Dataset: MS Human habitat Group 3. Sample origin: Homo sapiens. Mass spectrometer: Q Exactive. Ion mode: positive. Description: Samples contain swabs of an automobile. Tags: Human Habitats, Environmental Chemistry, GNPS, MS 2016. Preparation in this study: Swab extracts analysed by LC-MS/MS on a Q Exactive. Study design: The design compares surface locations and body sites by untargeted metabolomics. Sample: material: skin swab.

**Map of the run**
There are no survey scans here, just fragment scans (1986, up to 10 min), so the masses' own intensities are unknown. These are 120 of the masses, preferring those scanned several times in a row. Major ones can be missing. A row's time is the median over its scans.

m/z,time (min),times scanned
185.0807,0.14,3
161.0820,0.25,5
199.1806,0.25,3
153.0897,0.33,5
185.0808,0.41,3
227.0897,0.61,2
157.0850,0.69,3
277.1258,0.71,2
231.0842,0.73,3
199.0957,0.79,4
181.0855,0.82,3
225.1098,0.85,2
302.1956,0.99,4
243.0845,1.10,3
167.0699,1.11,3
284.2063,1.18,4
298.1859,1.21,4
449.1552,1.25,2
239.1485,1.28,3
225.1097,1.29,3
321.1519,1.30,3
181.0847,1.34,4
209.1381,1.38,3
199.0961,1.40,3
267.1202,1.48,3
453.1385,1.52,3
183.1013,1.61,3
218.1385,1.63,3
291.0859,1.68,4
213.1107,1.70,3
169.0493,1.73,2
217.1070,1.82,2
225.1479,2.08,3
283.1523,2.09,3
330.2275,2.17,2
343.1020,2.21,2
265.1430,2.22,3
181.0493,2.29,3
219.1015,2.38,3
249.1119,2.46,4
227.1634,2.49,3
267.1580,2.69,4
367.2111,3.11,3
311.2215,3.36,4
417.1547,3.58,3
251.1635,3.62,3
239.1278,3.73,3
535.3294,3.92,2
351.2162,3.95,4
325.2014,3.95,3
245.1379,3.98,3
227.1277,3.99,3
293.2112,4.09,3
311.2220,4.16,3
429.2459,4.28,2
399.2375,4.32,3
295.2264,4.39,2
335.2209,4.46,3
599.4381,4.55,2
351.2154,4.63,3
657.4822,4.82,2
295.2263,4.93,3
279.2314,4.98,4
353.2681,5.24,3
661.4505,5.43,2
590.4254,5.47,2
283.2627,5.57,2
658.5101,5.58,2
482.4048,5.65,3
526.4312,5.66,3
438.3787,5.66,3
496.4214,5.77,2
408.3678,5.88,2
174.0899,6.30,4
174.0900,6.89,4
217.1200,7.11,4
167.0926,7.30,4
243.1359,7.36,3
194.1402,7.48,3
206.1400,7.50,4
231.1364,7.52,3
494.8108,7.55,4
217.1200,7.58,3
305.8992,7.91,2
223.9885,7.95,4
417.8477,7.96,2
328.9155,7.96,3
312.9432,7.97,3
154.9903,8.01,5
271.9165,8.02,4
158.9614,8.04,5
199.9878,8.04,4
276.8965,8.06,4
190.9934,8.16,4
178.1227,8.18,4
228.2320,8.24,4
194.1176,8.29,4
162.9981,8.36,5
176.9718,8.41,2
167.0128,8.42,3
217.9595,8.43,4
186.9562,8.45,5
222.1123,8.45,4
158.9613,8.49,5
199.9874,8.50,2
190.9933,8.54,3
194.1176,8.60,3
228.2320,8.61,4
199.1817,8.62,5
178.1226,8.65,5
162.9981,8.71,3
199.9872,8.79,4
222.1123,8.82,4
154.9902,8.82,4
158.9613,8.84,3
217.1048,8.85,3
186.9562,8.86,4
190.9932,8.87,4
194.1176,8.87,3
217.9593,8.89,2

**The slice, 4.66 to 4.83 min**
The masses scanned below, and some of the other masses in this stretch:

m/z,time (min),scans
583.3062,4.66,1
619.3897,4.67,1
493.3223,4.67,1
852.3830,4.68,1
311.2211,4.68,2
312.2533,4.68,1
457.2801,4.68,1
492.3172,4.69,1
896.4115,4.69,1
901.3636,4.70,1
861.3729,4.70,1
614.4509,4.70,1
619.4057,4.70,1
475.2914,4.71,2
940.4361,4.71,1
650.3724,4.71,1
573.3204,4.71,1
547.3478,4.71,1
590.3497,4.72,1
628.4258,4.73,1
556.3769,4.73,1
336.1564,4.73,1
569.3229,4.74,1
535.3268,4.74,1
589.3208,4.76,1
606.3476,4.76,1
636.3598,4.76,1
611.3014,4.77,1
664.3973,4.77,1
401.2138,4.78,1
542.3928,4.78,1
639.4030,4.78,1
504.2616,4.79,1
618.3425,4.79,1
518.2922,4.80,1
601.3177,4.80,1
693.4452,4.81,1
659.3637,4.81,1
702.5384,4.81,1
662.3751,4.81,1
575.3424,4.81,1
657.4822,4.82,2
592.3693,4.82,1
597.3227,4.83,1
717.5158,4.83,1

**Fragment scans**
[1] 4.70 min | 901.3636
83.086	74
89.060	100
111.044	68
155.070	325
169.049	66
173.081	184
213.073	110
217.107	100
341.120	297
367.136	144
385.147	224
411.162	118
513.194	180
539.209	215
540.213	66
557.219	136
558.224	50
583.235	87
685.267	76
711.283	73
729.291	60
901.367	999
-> By mass alone: 111.044 C6H7O2+, 89.060 C4H9O2+, 83.086 C6H11+. No confident formula. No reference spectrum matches.

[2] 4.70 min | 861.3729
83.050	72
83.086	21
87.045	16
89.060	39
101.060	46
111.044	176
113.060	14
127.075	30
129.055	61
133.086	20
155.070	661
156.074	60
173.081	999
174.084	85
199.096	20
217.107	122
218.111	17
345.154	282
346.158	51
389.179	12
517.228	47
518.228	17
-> By mass alone: 129.055 C6H9O3+, 111.044 C6H7O2+, 83.050 C5H7O+. No confident formula. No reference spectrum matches.

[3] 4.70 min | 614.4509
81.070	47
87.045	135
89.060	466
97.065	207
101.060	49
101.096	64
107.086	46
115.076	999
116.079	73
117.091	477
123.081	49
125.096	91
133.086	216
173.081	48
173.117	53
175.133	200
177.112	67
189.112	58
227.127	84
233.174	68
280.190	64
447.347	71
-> By mass alone: 125.096 C8H13O+, 117.091 C6H13O2+, 115.076 C6H11O2+, 101.096 C6H13O+, 97.065 C6H9O+, 89.060 C4H9O2+, 87.045 C4H7O2+. No confident formula. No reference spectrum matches.

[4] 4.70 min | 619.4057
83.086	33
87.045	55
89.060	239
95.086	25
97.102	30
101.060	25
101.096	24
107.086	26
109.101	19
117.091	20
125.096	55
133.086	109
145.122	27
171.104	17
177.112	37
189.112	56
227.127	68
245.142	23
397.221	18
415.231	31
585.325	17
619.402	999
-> By mass alone: 125.096 C8H13O+, 117.091 C6H13O2+, 109.101 C8H13+, 107.086 C8H11+, 101.096 C6H13O+, 101.060 C5H9O2+, 97.102 C7H13+, 95.086 C7H11+, 89.060 C4H9O2+, 87.045 C4H7O2+, 83.086 C6H11+. Ranked ion formulas (unconfirmed): C33H55N4O7+ 0.10. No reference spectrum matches.

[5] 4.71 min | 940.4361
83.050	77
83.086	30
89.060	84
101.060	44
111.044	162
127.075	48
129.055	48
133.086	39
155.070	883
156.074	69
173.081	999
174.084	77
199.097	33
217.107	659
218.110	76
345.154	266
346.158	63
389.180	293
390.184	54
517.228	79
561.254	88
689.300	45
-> By mass alone: 111.044 C6H7O2+, 89.060 C4H9O2+, 83.050 C5H7O+. No confident formula. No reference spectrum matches.

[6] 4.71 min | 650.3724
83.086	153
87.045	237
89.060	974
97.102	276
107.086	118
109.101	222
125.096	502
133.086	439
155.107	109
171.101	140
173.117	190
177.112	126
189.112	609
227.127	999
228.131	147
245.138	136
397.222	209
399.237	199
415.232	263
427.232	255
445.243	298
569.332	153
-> Ion formula probably C31H56NO13+.
Fragment ions:
  569.332 = C30H49O10+
  445.243 = C22H37O9+
  427.232 = C22H35O8+
  415.232 = C21H35O8+
  399.237 = C21H35O7+
  397.222 = C21H33O7+
  245.138 = C12H21O5+
  227.127 = C12H19O4+
  189.112 = C9H17O4+
  177.112 = C8H17O4+
  173.117 = C9H17O3+
  171.101 = C9H15O3+
  155.107 = C9H15O2+
  125.096 = C8H13O+
  109.101 = C8H13+
  107.086 = C8H11+
  97.102 = C7H13+
  89.060 = C4H9O2+
  87.045 = C4H7O2+
  83.086 = C6H11+

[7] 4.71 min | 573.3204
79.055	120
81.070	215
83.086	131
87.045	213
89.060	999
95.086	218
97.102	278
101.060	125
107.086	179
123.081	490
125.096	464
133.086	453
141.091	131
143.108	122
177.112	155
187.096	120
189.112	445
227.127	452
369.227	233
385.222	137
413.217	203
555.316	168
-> By mass alone: 141.091 C8H13O2+, 125.096 C8H13O+, 123.081 C8H11O+, 107.086 C8H11+, 101.060 C5H9O2+, 97.102 C7H13+, 95.086 C7H11+, 89.060 C4H9O2+, 87.045 C4H7O2+, 83.086 C6H11+, 81.070 C6H9+, 79.055 C6H7+. Ranked ion formulas (unconfirmed): C28H49N2O8S+ 0.11. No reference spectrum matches.

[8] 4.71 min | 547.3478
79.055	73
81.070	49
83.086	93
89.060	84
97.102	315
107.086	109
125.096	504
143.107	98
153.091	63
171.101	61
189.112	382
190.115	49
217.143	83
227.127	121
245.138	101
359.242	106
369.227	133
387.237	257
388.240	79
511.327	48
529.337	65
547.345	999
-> Likely formula C28H50O10 ([M+H]+, ion C28H51O10+).
Fragment ions:
  547.345 = C28H51O10+ (precursor)
  529.337 = C28H49O9+
  511.327 = C28H47O8+
  387.237 = C20H35O7+
  369.227 = C20H33O6+
  359.242 = C19H35O6+
  245.138 = C12H21O5+
  227.127 = C12H19O4+
  217.143 = C11H21O4+
  189.112 = C9H17O4+
  171.101 = C9H15O3+
  153.091 = C9H13O2+
  143.107 = C8H15O2+
  125.096 = C8H13O+
  107.086 = C8H11+
  97.102 = C7H13+
  89.060 = C4H9O2+
  83.086 = C6H11+
  81.070 = C6H9+
  79.055 = C6H7+

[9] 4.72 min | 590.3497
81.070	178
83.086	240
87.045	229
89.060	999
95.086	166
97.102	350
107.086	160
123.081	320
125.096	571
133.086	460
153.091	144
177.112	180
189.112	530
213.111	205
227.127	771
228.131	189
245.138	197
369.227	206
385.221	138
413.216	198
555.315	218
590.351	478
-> Neutral losses: H2O + NH3 to 555.315. By mass alone: 125.096 C8H13O+, 123.081 C8H11O+, 107.086 C8H11+, 97.102 C7H13+, 95.086 C7H11+, 89.060 C4H9O2+, 87.045 C4H7O2+, 83.086 C6H11+, 81.070 C6H9+. No confident formula. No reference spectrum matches.

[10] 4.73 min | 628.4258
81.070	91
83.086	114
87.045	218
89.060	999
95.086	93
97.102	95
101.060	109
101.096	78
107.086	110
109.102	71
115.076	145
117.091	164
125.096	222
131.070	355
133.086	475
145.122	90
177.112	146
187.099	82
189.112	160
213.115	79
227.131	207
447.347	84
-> By mass alone: 145.122 C8H17O2+, 131.070 C6H11O3+, 125.096 C8H13O+, 117.091 C6H13O2+, 115.076 C6H11O2+, 109.102 C8H13+, 107.086 C8H11+, 101.096 C6H13O+, 101.060 C5H9O2+, 97.102 C7H13+, 95.086 C7H11+, 89.060 C4H9O2+, 87.045 C4H7O2+, 83.086 C6H11+, 81.070 C6H9+. Ranked ion formulas (unconfirmed): C30H62NO12+ 0.25. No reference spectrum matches.

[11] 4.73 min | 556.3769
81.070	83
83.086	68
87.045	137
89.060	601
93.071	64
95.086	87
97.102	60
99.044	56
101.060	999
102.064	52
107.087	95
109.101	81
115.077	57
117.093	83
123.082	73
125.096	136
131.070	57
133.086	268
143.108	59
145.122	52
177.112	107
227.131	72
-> By mass alone: 131.070 C6H11O3+, 125.096 C8H13O+, 109.101 C8H13+, 101.060 C5H9O2+, 99.044 C5H7O2+, 97.102 C7H13+, 95.086 C7H11+, 89.060 C4H9O2+, 87.045 C4H7O2+, 83.086 C6H11+, 81.070 C6H9+. No confident formula. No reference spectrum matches.

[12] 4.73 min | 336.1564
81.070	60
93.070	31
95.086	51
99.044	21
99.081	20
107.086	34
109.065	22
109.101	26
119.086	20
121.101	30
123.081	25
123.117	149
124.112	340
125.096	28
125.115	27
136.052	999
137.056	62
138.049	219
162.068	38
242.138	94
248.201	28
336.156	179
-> By mass alone: 124.112 C8H14N+, 123.117 C9H15+, 95.086 C7H11+, 81.070 C6H9+. Ranked ion formulas (unconfirmed): C14H27NO6P+ 0.36. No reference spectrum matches.

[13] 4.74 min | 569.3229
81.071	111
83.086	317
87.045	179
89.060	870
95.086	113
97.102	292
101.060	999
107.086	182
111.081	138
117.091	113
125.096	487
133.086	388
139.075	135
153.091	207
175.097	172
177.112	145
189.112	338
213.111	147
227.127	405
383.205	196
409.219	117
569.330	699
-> By mass alone: 125.096 C8H13O+, 117.091 C6H13O2+, 111.081 C7H11O+, 107.086 C8H11+, 101.060 C5H9O2+, 97.102 C7H13+, 95.086 C7H11+, 89.060 C4H9O2+, 87.045 C4H7O2+, 83.086 C6H11+, 81.071 C6H9+. Ranked ion formulas (unconfirmed): C32H45N2O7+ 0.17. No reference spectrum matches.

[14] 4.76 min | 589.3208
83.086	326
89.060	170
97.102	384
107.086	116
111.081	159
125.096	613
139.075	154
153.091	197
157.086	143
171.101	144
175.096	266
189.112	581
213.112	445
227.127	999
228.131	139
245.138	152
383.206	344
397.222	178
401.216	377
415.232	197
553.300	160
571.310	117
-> Ion formula probably C29H49O12+.
Fragment ions:
  571.310 = C29H47O11+
  553.300 = C29H45O10+
  415.232 = C21H35O8+
  401.216 = C20H33O8+
  397.222 = C21H33O7+
  383.206 = C20H31O7+
  245.138 = C12H21O5+
  227.127 = C12H19O4+
  213.112 = C11H17O4+
  189.112 = C9H17O4+
  175.096 = C8H15O4+
  171.101 = C9H15O3+
  157.086 = C8H13O3+
  153.091 = C9H13O2+
  139.075 = C8H11O2+
  125.096 = C8H13O+
  111.081 = C7H11O+
  107.086 = C8H11+
  97.102 = C7H13+
  89.060 = C4H9O2+
  83.086 = C6H11+

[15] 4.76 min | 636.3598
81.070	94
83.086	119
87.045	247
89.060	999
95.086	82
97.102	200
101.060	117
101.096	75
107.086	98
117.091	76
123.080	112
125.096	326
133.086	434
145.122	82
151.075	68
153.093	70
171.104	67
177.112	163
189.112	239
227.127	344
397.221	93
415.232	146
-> Ion formula probably C30H54NO13+.
Fragment ions:
  415.232 = C21H35O8+
  397.221 = C21H33O7+
  227.127 = C12H19O4+
  189.112 = C9H17O4+
  177.112 = C8H17O4+
  151.075 = C9H11O2+
  145.122 = C8H17O2+
  125.096 = C8H13O+
  123.080 = C8H11O+
  117.091 = C6H13O2+
  107.086 = C8H11+
  101.096 = C6H13O+
  101.060 = C5H9O2+
  97.102 = C7H13+
  95.086 = C7H11+
  89.060 = C4H9O2+
  87.045 = C4H7O2+
  83.086 = C6H11+
  81.070 = C6H9+

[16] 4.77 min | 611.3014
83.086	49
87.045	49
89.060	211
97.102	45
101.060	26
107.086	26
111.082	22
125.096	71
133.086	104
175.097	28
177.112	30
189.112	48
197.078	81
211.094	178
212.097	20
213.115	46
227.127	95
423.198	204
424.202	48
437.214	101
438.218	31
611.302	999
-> Ion formula probably C29H48NaO12+.
Fragment ions:
  611.302 = C29H48NaO12+ (precursor)
  437.214 = C21H34NaO8+
  423.198 = C20H32NaO8+
  227.127 = C12H19O4+
  211.094 = C9H16NaO4+
  197.078 = C8H14NaO4+
  189.112 = C9H17O4+
  177.112 = C8H17O4+
  175.097 = C8H15O4+
  125.096 = C8H13O+
  107.086 = C8H11+
  101.060 = C5H9O2+
  97.102 = C7H13+
  89.060 = C4H9O2+
  87.045 = C4H7O2+
  83.086 = C6H11+

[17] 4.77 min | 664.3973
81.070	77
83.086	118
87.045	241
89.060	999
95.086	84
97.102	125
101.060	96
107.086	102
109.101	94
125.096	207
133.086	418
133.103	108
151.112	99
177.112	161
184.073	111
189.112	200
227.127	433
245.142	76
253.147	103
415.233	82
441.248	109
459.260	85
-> By mass alone: 151.112 C10H15O+, 125.096 C8H13O+, 109.101 C8H13+, 107.086 C8H11+, 101.060 C5H9O2+, 97.102 C7H13+, 95.086 C7H11+, 89.060 C4H9O2+, 87.045 C4H7O2+, 83.086 C6H11+, 81.070 C6H9+. No confident formula. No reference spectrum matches.

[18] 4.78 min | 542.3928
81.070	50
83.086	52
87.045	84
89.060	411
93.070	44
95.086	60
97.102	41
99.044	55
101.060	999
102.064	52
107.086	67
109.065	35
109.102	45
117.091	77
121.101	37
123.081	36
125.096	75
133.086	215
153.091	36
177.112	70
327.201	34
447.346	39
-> By mass alone: 125.096 C8H13O+, 117.091 C6H13O2+, 107.086 C8H11+, 101.060 C5H9O2+, 99.044 C5H7O2+, 95.086 C7H11+, 89.060 C4H9O2+, 87.045 C4H7O2+, 83.086 C6H11+, 81.070 C6H9+. No confident formula. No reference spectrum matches.

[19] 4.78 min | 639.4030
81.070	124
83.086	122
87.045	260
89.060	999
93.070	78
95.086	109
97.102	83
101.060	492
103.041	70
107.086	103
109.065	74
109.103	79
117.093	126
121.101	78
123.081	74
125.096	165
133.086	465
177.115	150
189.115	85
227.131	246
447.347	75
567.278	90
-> By mass alone: 125.096 C8H13O+, 123.081 C8H11O+, 121.101 C9H13+, 109.065 C7H9O+, 107.086 C8H11+, 101.060 C5H9O2+, 97.102 C7H13+, 95.086 C7H11+, 93.070 C7H9+, 89.060 C4H9O2+, 87.045 C4H7O2+, 83.086 C6H11+, 81.070 C6H9+. No confident formula. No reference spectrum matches.

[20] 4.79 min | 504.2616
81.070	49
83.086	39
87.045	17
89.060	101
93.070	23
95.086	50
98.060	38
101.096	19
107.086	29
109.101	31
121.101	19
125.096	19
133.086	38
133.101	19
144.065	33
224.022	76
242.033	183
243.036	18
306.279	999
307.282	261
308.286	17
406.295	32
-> Ion formula probably C24H42NO8S+.
Fragment ions:
  306.279 = C20H36NO+
  242.033 = C6H12NO7S+
  224.022 = C6H10NO6S+
  95.086 = C7H11+
  89.060 = C4H9O2+
  81.070 = C6H9+
Ranked candidates:
  CCCCCCCCCCCCCC=CC=CC(=O)NCCOC(=O)CC(C(=O)O)S(=O)(=O)O as [M+H]+ 20%
  CCCCCCC(O)CC=CCCCCCCCC(=O)NCCOC(=O)C(CC(=O)O)S(=O)(=O)O as [M+H-H2O]+ 3%
  other 77%

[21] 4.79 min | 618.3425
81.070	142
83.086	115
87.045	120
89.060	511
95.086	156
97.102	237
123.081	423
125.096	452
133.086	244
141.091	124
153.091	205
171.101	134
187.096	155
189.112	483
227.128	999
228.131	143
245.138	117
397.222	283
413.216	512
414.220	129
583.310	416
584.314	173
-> By mass alone: 125.096 C8H13O+, 123.081 C8H11O+, 97.102 C7H13+, 95.086 C7H11+, 89.060 C4H9O2+, 87.045 C4H7O2+, 83.086 C6H11+, 81.070 C6H9+. No confident formula. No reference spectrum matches.

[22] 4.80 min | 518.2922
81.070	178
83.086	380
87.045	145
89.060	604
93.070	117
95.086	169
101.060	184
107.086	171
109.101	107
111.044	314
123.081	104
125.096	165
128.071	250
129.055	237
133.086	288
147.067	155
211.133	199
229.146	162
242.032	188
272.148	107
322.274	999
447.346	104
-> By mass alone: 147.067 C7H7N4+, 129.055 C6H9O3+, 128.071 C6H10NO2+, 125.096 C8H13O+, 123.081 C8H11O+, 111.044 C6H7O2+, 109.101 C8H13+, 107.086 C8H11+, 101.060 C5H9O2+, 95.086 C7H11+, 93.070 C7H9+, 89.060 C4H9O2+, 87.045 C4H7O2+, 83.086 C6H11+, 81.070 C6H9+. No confident formula. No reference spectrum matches.

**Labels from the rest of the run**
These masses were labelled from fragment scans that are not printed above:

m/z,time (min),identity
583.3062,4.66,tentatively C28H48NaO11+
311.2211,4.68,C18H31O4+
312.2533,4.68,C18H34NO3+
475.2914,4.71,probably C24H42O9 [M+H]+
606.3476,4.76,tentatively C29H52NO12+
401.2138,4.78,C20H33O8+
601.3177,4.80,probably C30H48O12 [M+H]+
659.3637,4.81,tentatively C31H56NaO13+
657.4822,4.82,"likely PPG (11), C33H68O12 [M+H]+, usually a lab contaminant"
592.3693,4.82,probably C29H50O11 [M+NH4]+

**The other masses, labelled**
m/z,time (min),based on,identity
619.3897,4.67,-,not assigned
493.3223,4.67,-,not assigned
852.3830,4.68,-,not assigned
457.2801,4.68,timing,probably [M+H-H2O]+ of the molecule that gives 475.2914 (C24H42O9)
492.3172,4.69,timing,probably [M+NH4]+ of the molecule that gives 475.2914 (C24H42O9)
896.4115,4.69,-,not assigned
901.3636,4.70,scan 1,not assigned
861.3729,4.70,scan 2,not assigned
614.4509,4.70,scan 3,not assigned
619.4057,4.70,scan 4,not assigned
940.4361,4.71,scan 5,not assigned
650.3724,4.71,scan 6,tentatively C31H56NO13+
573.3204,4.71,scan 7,not assigned
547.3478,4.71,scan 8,probably C28H50O10 [M+H]+
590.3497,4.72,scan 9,not assigned
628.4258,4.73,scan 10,not assigned
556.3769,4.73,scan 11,not assigned
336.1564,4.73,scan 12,not assigned
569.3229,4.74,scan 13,not assigned
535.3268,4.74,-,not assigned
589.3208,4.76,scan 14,tentatively C29H49O12+
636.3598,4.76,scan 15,tentatively C30H54NO13+
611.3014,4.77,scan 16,tentatively C29H48NaO12+
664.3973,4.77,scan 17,not assigned
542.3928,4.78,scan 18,not assigned
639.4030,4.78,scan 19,not assigned
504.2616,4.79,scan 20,tentatively C24H42NO8S+
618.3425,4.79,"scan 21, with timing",probably [M+NH4]+ of the molecule that gives 601.3177 (C30H48O12)
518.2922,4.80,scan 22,not assigned
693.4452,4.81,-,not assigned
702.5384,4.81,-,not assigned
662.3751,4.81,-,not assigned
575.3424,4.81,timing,probably [M+H]+ of the molecule that gives 592.3693 (C29H50O11)
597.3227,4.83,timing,probably [M+Na]+ of the molecule that gives 592.3693 (C29H50O11)
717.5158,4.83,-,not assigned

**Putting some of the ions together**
- At 4.71 min, 3 masses probably come from one molecule, C24H42O9: 475.2914 [M+H]+, 492.3172 [M+NH4]+ and 457.2801 [M+H-H2O]+.
- At 4.80 min, 2 masses probably come from one molecule, C30H48O12: 601.3177 [M+H]+ and 618.3425 [M+NH4]+.
- At 4.82 min, 3 masses probably come from one molecule, C29H50O11: 592.3693 [M+NH4]+, 575.3424 [M+H]+ and 597.3227 [M+Na]+.